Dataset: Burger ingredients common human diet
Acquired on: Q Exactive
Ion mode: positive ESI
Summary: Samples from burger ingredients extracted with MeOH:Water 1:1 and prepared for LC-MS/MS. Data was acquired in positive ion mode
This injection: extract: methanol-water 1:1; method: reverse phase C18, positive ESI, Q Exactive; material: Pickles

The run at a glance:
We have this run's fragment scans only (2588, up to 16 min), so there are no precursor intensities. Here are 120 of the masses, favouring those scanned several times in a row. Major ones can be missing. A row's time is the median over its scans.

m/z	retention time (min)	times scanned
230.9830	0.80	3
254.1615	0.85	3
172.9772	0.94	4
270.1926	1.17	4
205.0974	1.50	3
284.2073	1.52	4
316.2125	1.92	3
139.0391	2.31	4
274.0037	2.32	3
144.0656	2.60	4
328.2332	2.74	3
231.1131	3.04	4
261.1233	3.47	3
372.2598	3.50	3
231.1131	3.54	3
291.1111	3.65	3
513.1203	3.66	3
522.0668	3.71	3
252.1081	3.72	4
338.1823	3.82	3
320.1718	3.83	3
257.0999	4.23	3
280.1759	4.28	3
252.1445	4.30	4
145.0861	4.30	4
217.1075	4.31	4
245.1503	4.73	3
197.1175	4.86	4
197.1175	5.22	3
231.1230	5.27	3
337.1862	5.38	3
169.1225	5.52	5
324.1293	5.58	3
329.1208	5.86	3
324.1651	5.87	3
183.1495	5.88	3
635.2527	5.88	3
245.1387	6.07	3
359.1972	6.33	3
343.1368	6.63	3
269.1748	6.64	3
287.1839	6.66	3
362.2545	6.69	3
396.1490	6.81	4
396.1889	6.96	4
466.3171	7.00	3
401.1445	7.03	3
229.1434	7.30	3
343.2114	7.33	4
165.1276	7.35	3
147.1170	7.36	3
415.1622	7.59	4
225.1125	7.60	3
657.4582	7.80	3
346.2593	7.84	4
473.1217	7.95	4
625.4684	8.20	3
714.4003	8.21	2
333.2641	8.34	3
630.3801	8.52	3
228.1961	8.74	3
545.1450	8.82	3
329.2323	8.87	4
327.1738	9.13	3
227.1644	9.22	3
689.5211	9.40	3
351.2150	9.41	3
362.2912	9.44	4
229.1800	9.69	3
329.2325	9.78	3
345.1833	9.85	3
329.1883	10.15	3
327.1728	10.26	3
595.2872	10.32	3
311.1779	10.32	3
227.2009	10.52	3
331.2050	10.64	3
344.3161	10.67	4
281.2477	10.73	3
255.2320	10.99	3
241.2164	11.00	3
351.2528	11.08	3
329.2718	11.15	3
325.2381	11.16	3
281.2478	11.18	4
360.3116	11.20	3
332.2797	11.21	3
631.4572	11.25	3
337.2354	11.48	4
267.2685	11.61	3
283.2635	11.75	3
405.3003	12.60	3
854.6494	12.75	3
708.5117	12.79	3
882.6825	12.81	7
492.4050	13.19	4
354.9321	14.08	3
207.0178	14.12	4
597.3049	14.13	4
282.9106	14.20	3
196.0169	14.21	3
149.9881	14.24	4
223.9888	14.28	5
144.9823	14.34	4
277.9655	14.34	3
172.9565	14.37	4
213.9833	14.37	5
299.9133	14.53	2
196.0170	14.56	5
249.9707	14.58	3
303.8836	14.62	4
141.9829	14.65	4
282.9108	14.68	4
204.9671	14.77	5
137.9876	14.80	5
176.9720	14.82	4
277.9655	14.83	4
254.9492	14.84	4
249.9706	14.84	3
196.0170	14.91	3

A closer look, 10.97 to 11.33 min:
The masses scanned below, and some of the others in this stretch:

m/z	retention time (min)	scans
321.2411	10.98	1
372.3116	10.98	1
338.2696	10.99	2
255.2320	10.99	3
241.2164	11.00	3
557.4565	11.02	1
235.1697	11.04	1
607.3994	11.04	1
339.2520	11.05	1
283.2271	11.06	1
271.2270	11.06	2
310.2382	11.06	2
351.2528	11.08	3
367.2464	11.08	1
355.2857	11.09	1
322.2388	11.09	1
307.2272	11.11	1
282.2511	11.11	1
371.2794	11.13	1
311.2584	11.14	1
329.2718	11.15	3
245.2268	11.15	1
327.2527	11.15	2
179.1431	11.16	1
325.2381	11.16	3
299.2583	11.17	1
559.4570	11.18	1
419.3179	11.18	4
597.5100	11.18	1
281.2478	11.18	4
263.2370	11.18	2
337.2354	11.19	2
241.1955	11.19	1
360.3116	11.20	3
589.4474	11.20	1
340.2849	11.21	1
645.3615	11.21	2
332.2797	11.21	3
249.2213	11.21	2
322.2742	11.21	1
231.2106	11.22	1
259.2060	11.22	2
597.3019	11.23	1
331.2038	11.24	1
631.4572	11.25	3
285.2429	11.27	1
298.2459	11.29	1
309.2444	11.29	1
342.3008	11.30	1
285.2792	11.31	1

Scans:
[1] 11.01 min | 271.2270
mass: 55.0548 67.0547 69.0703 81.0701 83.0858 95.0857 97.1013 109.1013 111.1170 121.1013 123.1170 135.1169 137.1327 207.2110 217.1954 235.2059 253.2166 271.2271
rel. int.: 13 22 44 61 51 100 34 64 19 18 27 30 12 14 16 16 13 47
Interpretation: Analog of FA 16:1; mass difference +15.9949, +O. Likely C16H30O3, observed as [M+H]+. Suggests an extra oxygen (hydroxylated or oxidized form). The scaffold is a hypothesis.
Assigned peaks: 55.0548 C4H7+; 67.0547 C5H7+; 69.0703 C5H9+; 81.0701 C6H9+; 83.0858 C6H11+; 95.0857 C7H11+; 97.1013 C7H13+; 109.1013 C8H13+; 111.1170 C8H15+; 123.1170 C9H15+; 137.1327 C10H17+; 235.2059 C16H27O+ (2 H2O lost); 253.2166 C16H29O2+ (H2O lost); 271.2271 C16H31O3+ precursor

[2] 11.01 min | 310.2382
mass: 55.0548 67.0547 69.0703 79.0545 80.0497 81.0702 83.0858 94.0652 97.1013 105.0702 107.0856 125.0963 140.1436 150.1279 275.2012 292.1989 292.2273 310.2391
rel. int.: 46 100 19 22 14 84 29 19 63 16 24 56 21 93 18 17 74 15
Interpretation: The ion is C18H32NO3+. (p = 0.99).
Assigned peaks: 55.0548 C4H7+; 67.0547 C5H7+; 69.0703 C5H9+; 79.0545 C6H7+; 80.0497 C5H6N+; 81.0702 C6H9+; 83.0858 C6H11+; 94.0652 C6H8N+; 97.1013 C7H13+; 105.0702 C8H9+; 107.0856 C8H11+; 125.0963 C8H13O+; 140.1436 C9H18N+; 150.1279 C10H16N+; 275.2012 C18H27O2+ (H2O + NH3 lost); 292.2273 C18H30NO2+ (H2O lost); 310.2391 C18H32NO3+ precursor

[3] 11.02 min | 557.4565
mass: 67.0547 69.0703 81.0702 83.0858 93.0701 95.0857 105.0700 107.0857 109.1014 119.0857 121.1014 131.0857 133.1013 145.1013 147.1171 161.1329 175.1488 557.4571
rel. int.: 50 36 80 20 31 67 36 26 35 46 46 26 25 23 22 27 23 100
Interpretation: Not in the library, but it fragments like DG 36:6 offset by -56.0262 = -C3H4O. That gives C36H60O4 ([M+H]+). The formula is firmer than the structure.
Assigned peaks: 67.0547 C5H7+; 69.0703 C5H9+; 81.0702 C6H9+; 83.0858 C6H11+; 93.0701 C7H9+; 95.0857 C7H11+; 105.0700 C8H9+; 107.0857 C8H11+; 109.1014 C8H13+; 119.0857 C9H11+; 131.0857 C10H11+; 145.1013 C11H13+; 147.1171 C11H15+; 161.1329 C12H17+; 175.1488 C13H19+; 557.4571 C36H61O4+ precursor

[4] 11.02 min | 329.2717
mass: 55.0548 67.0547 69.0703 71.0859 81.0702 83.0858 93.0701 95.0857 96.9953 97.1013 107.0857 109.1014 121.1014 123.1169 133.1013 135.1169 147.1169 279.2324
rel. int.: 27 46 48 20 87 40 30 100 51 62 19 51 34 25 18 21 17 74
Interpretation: Low-mass fragments fit 123.1169 C9H15+, 109.1014 C8H13+, 107.0857 C8H11+, 97.1013 C7H13+, 95.0857 C7H11+, 93.0701 C7H9+, 83.0858 C6H11+, 81.0702 C6H9+, 71.0859 C5H11+, 69.0703 C5H9+, 67.0547 C5H7+, 55.0548 C4H7+. No formula scored well. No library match.

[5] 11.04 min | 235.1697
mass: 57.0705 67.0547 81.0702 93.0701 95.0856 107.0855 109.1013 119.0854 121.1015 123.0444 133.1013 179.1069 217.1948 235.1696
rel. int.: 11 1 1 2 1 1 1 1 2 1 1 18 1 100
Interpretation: Likely 3,5-Ditert-butyl-4-hydroxybenzaldehyde, CC(C)(C)c1cc(C=O)cc(C(C)(C)C)c1O (C15H22O2, [M+H]+). (p = 0.84).
Possible structures for C15H22O2 [M+H]+ (probability): 3,5-Ditert-butyl-4-hydroxybenzaldehyde, CC(C)(C)c1cc(C=O)cc(C(C)(C)C)c1O 84%; 3,5-Di-tert-butylsalicylaldehyde, CC(C)(C)c1cc(C=O)c(O)c(C(C)(C)C)c1 6%; not listed 10%
Assigned peaks: 57.0705 C4H9+ from *C(C)(C)C; 67.0547 C5H7+; 81.0702 C6H9+; 93.0701 C7H9+; 95.0856 C7H11+; 107.0855 C8H11+; 109.1013 C8H13+; 119.0854 C9H11+; 123.0444 C7H7O2+; 179.1069 C11H15O2+ from *c1cc(C=O)cc(C(C)(C)C)c1O; 235.1696 C15H23O2+ precursor

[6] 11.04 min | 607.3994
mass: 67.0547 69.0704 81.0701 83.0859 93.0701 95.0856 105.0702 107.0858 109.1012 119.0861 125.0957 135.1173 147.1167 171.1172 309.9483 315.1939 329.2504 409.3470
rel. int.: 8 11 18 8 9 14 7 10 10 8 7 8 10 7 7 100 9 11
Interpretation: Low-mass fragments fit 171.1172 C13H15+, 147.1167 C11H15+, 119.0861 C9H11+, 109.1012 C8H13+, 107.0858 C8H11+, 105.0702 C8H9+, 95.0856 C7H11+, 93.0701 C7H9+, 83.0859 C6H11+, 81.0701 C6H9+, 69.0704 C5H9+, 67.0547 C5H7+. No formula scored well. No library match.

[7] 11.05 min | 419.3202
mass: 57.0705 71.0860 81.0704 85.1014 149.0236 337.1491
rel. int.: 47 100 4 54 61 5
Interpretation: Low-mass fragments fit 85.1014 C6H13+, 71.0860 C5H11+, 57.0705 C4H9+. Candidate ion formulas, none certain: C23H47O4S+, score 0.20. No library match.

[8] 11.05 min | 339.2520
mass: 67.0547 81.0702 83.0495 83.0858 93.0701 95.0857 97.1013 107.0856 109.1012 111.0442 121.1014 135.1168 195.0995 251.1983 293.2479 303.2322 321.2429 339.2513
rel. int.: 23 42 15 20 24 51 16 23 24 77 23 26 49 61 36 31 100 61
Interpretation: Precursor loses 2 H2O to 303.2322. Low-mass fragments fit 111.0442 C6H7O2+, 109.1012 C8H13+, 107.0856 C8H11+, 97.1013 C7H13+, 95.0857 C7H11+, 93.0701 C7H9+, 83.0858 C6H11+, 83.0495 C5H7O+, 81.0702 C6H9+, 67.0547 C5H7+. No formula scored well. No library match.

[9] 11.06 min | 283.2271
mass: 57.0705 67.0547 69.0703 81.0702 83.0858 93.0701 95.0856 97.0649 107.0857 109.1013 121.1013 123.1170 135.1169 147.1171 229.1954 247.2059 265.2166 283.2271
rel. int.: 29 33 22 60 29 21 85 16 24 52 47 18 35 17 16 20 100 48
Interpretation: The ion is C17H31O3+. (p = 0.99).
Assigned peaks: 57.0705 C4H9+; 67.0547 C5H7+; 69.0703 C5H9+; 81.0702 C6H9+; 83.0858 C6H11+; 93.0701 C7H9+; 95.0856 C7H11+; 97.0649 C6H9O+; 107.0857 C8H11+; 109.1013 C8H13+; 123.1170 C9H15+; 147.1171 C11H15+; 229.1954 C17H25+ (3 H2O lost); 247.2059 C17H27O+ (2 H2O lost); 265.2166 C17H29O2+ (H2O lost); 283.2271 C17H31O3+ precursor

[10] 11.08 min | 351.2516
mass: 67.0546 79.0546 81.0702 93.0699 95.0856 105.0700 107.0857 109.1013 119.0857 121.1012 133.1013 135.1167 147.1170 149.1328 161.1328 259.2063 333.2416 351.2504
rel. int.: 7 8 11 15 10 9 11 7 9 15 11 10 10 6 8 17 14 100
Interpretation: Precursor loses H2O to 333.2416. Low-mass fragments fit 161.1328 C12H17+, 149.1328 C11H17+, 147.1170 C11H15+, 119.0857 C9H11+, 109.1013 C8H13+, 107.0857 C8H11+, 105.0700 C8H9+, 95.0856 C7H11+, 93.0699 C7H9+, 81.0702 C6H9+, 79.0546 C6H7+, 67.0546 C5H7+. No formula scored well. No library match.

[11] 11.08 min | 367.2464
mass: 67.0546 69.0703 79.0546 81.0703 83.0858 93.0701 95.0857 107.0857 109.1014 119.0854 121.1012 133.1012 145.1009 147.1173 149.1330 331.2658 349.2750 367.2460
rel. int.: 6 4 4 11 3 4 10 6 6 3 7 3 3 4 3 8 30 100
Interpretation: Ion formula probably C19H36NaO5+. This ion alone may not settle the call. (p = 0.77).
Assigned peaks: 67.0546 C5H7+; 69.0703 C5H9+; 79.0546 C6H7+; 81.0703 C6H9+; 83.0858 C6H11+; 93.0701 C7H9+; 95.0857 C7H11+; 107.0857 C8H11+; 109.1014 C8H13+; 119.0854 C9H11+; 145.1009 C11H13+; 147.1173 C11H15+; 149.1330 C11H17+; 367.2460 C19H36NaO5+ precursor

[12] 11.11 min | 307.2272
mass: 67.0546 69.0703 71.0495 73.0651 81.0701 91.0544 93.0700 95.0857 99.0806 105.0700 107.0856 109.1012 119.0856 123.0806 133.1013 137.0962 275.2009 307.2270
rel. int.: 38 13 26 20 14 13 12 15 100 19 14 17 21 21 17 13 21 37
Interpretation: The ion is C19H31O3+. (p = 1.00).
Assigned peaks: 67.0546 C5H7+; 69.0703 C5H9+; 71.0495 C4H7O+; 73.0651 C4H9O+; 81.0701 C6H9+; 91.0544 C7H7+; 93.0700 C7H9+; 95.0857 C7H11+; 99.0806 C6H11O+; 105.0700 C8H9+; 107.0856 C8H11+; 109.1012 C8H13+; 119.0856 C9H11+; 123.0806 C8H11O+; 137.0962 C9H13O+; 275.2009 C18H27O2+ (CH4O lost); 307.2270 C19H31O3+ precursor

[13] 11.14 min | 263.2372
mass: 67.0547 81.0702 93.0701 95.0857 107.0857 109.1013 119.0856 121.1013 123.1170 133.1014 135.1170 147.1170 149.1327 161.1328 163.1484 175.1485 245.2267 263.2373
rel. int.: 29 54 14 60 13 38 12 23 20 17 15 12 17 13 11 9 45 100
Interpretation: The ion is C18H31O+. (p = 1.00). Likely class: Fatty Acyls.
Assigned peaks: 67.0547 C5H7+; 81.0702 C6H9+; 93.0701 C7H9+; 95.0857 C7H11+; 107.0857 C8H11+; 109.1013 C8H13+; 119.0856 C9H11+; 123.1170 C9H15+; 147.1170 C11H15+; 149.1327 C11H17+; 161.1328 C12H17+; 163.1484 C12H19+; 175.1485 C13H19+ (C5H12O lost); 245.2267 C18H29+ (H2O lost); 263.2373 C18H31O+ precursor

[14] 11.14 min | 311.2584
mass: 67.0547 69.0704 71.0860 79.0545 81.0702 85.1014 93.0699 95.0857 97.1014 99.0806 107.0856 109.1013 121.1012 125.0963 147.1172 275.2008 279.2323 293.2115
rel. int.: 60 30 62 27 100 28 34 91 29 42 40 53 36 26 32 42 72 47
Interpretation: The ion is C19H35O3+. (p = 1.00).
Assigned peaks: 67.0547 C5H7+; 69.0704 C5H9+; 71.0860 C5H11+; 79.0545 C6H7+; 81.0702 C6H9+; 85.1014 C6H13+; 93.0699 C7H9+; 95.0857 C7H11+; 97.1014 C7H13+; 99.0806 C6H11O+; 107.0856 C8H11+; 109.1013 C8H13+; 125.0963 C8H13O+; 147.1172 C11H15+; 279.2323 C18H31O2+ (CH4O lost)

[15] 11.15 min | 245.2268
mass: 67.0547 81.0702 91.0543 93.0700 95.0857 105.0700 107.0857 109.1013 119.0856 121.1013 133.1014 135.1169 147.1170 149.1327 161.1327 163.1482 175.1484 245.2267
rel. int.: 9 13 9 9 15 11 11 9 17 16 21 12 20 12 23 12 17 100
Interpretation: The ion is C18H29+. (p = 1.00).
Assigned peaks: 67.0547 C5H7+; 81.0702 C6H9+; 91.0543 C7H7+; 93.0700 C7H9+; 95.0857 C7H11+; 105.0700 C8H9+; 107.0857 C8H11+; 109.1013 C8H13+; 119.0856 C9H11+; 147.1170 C11H15+ (C7H14 lost); 149.1327 C11H17+ (C7H12 lost); 161.1327 C12H17+ (C6H12 lost); 163.1482 C12H19+ (C6H10 lost); 175.1484 C13H19+ (C5H10 lost); 245.2267 C18H29+ precursor

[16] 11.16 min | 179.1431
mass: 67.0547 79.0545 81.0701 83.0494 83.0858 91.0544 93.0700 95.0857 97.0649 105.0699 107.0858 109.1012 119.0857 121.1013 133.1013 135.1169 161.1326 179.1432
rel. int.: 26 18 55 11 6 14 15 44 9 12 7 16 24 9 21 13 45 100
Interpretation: The ion is C12H19O+. (p = 1.00).
Assigned peaks: 67.0547 C5H7+; 79.0545 C6H7+; 81.0701 C6H9+ (C6H10O lost); 83.0494 C5H7O+ (C7H12 lost); 83.0858 C6H11+ (C6H8O lost); 91.0544 C7H7+ (C5H12O lost); 93.0700 C7H9+ (C5H10O lost); 95.0857 C7H11+ (C5H8O lost); 97.0649 C6H9O+ (C6H10 lost); 105.0699 C8H9+ (C4H10O lost); 107.0858 C8H11+ (C4H8O lost); 109.1012 C8H13+ (C4H6O lost); 119.0857 C9H11+ (C3H8O lost); 161.1326 C12H17+ (H2O lost); 179.1432 C12H19O+ precursor

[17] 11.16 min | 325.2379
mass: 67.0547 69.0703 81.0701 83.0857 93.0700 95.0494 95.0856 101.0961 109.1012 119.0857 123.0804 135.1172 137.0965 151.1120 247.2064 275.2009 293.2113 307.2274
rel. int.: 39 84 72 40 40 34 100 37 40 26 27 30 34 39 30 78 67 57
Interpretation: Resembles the [M+H]+ spectrum of FA 18:3;O (m/z 295.2268); the precursor differs by +CH2O. Ion C19H33O4+, neutral C19H32O4. The link is tentative.
Assigned peaks: 67.0547 C5H7+; 69.0703 C5H9+; 81.0701 C6H9+; 83.0857 C6H11+; 93.0700 C7H9+; 95.0494 C6H7O+; 95.0856 C7H11+; 101.0961 C6H13O+; 109.1012 C8H13+; 119.0857 C9H11+; 123.0804 C8H11O+; 137.0965 C9H13O+; 151.1120 C10H15O+; 307.2274 C19H31O3+ (H2O lost)

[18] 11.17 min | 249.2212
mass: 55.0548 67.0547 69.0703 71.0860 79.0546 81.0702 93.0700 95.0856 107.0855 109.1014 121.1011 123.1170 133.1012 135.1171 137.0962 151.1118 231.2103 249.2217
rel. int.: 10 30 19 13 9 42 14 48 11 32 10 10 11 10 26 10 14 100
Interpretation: The ion is C17H29O+. (p = 0.99).
Assigned peaks: 55.0548 C4H7+; 67.0547 C5H7+; 69.0703 C5H9+; 71.0860 C5H11+; 79.0546 C6H7+; 81.0702 C6H9+; 93.0700 C7H9+; 95.0856 C7H11+; 107.0855 C8H11+; 109.1014 C8H13+; 123.1170 C9H15+; 137.0962 C9H13O+; 151.1118 C10H15O+ (C7H14 lost); 231.2103 C17H27+ (H2O lost); 249.2217 C17H29O+ precursor

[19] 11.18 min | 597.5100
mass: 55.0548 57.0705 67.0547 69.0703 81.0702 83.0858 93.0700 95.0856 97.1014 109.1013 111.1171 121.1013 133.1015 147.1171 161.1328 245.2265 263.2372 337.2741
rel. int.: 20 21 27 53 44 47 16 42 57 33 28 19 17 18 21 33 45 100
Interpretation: The ion is C36H69O6+. (p = 0.92).
Assigned peaks: 55.0548 C4H7+; 57.0705 C4H9+; 67.0547 C5H7+; 69.0703 C5H9+; 81.0702 C6H9+; 83.0858 C6H11+; 93.0700 C7H9+; 95.0856 C7H11+; 97.1014 C7H13+; 109.1013 C8H13+; 111.1171 C8H15+; 147.1171 C11H15+; 161.1328 C12H17+; 245.2265 C18H29+; 263.2372 C18H31O+; 337.2741 C21H37O3+

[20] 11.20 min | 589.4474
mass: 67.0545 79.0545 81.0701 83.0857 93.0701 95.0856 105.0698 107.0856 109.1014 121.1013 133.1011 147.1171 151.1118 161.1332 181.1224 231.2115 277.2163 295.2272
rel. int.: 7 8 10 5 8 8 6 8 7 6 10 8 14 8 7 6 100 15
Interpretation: The ion is C36H61O6+. (p = 0.97).
Assigned peaks: 67.0545 C5H7+; 79.0545 C6H7+; 81.0701 C6H9+; 83.0857 C6H11+; 93.0701 C7H9+; 95.0856 C7H11+; 105.0698 C8H9+; 107.0856 C8H11+; 109.1014 C8H13+; 147.1171 C11H15+; 151.1118 C10H15O+; 161.1332 C12H17+; 181.1224 C11H17O2+; 231.2115 C17H27+; 277.2163 C18H29O2+; 295.2272 C18H31O3+

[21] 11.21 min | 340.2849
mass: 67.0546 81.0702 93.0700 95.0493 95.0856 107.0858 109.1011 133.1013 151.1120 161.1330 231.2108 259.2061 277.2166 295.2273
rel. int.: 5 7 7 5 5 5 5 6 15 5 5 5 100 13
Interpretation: The ion is C20H38NO3+. (p = 1.00).
Assigned peaks: 67.0546 C5H7+; 81.0702 C6H9+; 93.0700 C7H9+; 95.0493 C6H7O+; 95.0856 C7H11+; 107.0858 C8H11+; 109.1011 C8H13+; 151.1120 C10H15O+; 161.1330 C12H17+; 231.2108 C17H27+; 259.2061 C18H27O+; 277.2166 C18H29O2+; 295.2273 C18H31O3+ (C2H7N lost)

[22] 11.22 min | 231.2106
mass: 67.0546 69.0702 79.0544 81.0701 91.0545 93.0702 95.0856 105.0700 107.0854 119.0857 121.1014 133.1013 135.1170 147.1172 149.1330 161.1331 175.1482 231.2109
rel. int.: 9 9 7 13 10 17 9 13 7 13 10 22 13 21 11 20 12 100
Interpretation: The ion is C17H27+. (p = 1.00).
Assigned peaks: 67.0546 C5H7+; 69.0702 C5H9+; 79.0544 C6H7+; 81.0701 C6H9+; 91.0545 C7H7+; 93.0702 C7H9+; 95.0856 C7H11+; 105.0700 C8H9+; 107.0854 C8H11+; 119.0857 C9H11+; 147.1172 C11H15+ (C6H12 lost); 149.1330 C11H17+ (C6H10 lost); 161.1331 C12H17+ (C5H10 lost); 175.1482 C13H19+ (C4H8 lost); 231.2109 C17H27+ precursor

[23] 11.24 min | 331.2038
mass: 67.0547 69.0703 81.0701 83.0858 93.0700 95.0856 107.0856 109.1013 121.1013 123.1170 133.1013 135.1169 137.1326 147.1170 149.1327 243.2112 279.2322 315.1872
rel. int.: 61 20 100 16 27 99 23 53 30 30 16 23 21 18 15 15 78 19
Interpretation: Low-mass fragments fit 149.1327 C11H17+, 147.1170 C11H15+, 137.1326 C10H17+, 123.1170 C9H15+, 109.1013 C8H13+, 107.0856 C8H11+, 95.0856 C7H11+, 93.0700 C7H9+, 83.0858 C6H11+, 81.0701 C6H9+, 69.0703 C5H9+, 67.0547 C5H7+. Candidate ion formulas, none certain: C19H32KO2+, score 0.10. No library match.

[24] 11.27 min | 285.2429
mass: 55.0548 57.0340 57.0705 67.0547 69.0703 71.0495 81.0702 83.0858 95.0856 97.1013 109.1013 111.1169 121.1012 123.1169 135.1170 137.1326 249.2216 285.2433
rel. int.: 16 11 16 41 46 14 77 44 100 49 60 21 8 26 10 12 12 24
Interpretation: The ion is C17H33O3+. (p = 1.00).
Assigned peaks: 55.0548 C4H7+; 57.0340 C3H5O+; 57.0705 C4H9+; 67.0547 C5H7+; 69.0703 C5H9+; 71.0495 C4H7O+; 81.0702 C6H9+; 83.0858 C6H11+; 95.0856 C7H11+; 97.1013 C7H13+; 109.1013 C8H13+; 111.1169 C8H15+; 123.1169 C9H15+; 137.1326 C10H17+; 249.2216 C17H29O+ (2 H2O lost); 285.2433 C17H33O3+ precursor

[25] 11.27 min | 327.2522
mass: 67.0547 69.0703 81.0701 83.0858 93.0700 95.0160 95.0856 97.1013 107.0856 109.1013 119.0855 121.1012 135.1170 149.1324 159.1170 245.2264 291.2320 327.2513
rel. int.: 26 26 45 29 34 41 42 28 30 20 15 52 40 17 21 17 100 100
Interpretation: Tentative: Neodihydroprotolichesterinic acid (C19H34O4, [M+H]+), CC1C(=O)OC(CCCCCCCCCC(C)(C)C)C1C(=O)O, or a close isomer. Could also be Nephromopsic acid (CCCCCCCCCCCCCC1OC(=O)C(C)C1C(=O)O).
Assigned peaks: 67.0547 C5H7+; 69.0703 C5H9+; 81.0701 C6H9+; 83.0858 C6H11+; 93.0700 C7H9+; 95.0856 C7H11+; 97.1013 C7H13+; 107.0856 C8H11+; 109.1013 C8H13+; 119.0855 C9H11+; 245.2264 C18H29+; 291.2320 C19H31O2+ (2 H2O lost); 327.2513 C19H35O4+ precursor

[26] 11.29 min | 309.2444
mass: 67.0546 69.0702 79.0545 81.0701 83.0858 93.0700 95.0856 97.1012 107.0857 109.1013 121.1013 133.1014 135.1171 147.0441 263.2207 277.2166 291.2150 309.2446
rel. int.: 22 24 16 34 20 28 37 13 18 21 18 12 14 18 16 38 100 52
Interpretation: The ion is C19H33O3+. (p = 0.90).
Assigned peaks: 67.0546 C5H7+; 69.0702 C5H9+; 79.0545 C6H7+; 81.0701 C6H9+; 83.0858 C6H11+; 93.0700 C7H9+; 95.0856 C7H11+; 97.1012 C7H13+; 107.0857 C8H11+; 109.1013 C8H13+; 277.2166 C18H29O2+ (CH4O lost); 309.2446 C19H33O3+ precursor

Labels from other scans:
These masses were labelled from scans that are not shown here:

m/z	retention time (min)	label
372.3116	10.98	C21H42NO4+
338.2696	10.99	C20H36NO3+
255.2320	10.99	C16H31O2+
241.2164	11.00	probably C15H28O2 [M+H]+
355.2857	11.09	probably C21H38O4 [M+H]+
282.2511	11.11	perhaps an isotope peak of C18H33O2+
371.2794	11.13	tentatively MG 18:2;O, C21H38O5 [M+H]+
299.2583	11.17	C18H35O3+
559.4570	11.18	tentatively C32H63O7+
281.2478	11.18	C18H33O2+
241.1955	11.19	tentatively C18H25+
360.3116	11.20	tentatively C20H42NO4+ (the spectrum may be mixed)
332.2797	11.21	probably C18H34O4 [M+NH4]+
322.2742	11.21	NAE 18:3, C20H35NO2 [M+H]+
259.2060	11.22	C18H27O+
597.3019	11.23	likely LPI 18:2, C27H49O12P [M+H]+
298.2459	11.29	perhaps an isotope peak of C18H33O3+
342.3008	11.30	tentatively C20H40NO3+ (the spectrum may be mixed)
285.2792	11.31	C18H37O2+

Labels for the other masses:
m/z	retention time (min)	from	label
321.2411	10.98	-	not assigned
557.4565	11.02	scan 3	probably C36H60O4 [M+H]+
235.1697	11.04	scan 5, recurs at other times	likely 3,5-Ditert-butyl-4-hydroxybenzaldehyde, C15H22O2 [M+H]+, usually a lab contaminant (perhaps background, or a peak's tail)
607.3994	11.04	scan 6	not assigned
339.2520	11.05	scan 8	not assigned
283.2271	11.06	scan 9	C17H31O3+
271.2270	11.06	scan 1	probably C16H30O3 [M+H]+
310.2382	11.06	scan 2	C18H32NO3+
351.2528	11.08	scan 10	not assigned
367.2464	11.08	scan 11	tentatively C19H36NaO5+
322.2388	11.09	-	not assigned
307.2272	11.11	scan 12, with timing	probably [M+H-H2O]+ of the molecule that gives 325.2381 (C19H32O4)
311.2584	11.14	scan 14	C19H35O3+
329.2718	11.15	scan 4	not assigned
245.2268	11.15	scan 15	C18H29+
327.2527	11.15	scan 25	tentatively Neodihydroprotolichesterinic acid or an isomer, C19H34O4 [M+H]+
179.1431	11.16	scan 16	C12H19O+
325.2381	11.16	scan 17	probably C19H32O4 [M+H]+
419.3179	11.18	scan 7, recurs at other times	not assigned (perhaps background, or a peak's tail)
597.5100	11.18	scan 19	C36H69O6+
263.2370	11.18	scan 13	C18H31O+
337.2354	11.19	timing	probably [M+Na]+ of the molecule that gives 332.2797 (C18H34O4)
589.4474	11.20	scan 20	C36H61O6+
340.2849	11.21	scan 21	C20H38NO3+
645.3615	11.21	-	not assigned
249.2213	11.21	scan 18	C17H29O+
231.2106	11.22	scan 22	C17H27+
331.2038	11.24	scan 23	not assigned
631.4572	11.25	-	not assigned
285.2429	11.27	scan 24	C17H33O3+
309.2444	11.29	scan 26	C19H33O3+

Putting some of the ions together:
- At 11.16 min, 2 masses probably come from one molecule, C19H32O4: 325.2381 [M+H]+ and 307.2272 [M+H-H2O]+.
- At 11.21 min, 2 masses probably come from one molecule, C18H34O4: 332.2797 [M+NH4]+ and 337.2354 [M+Na]+.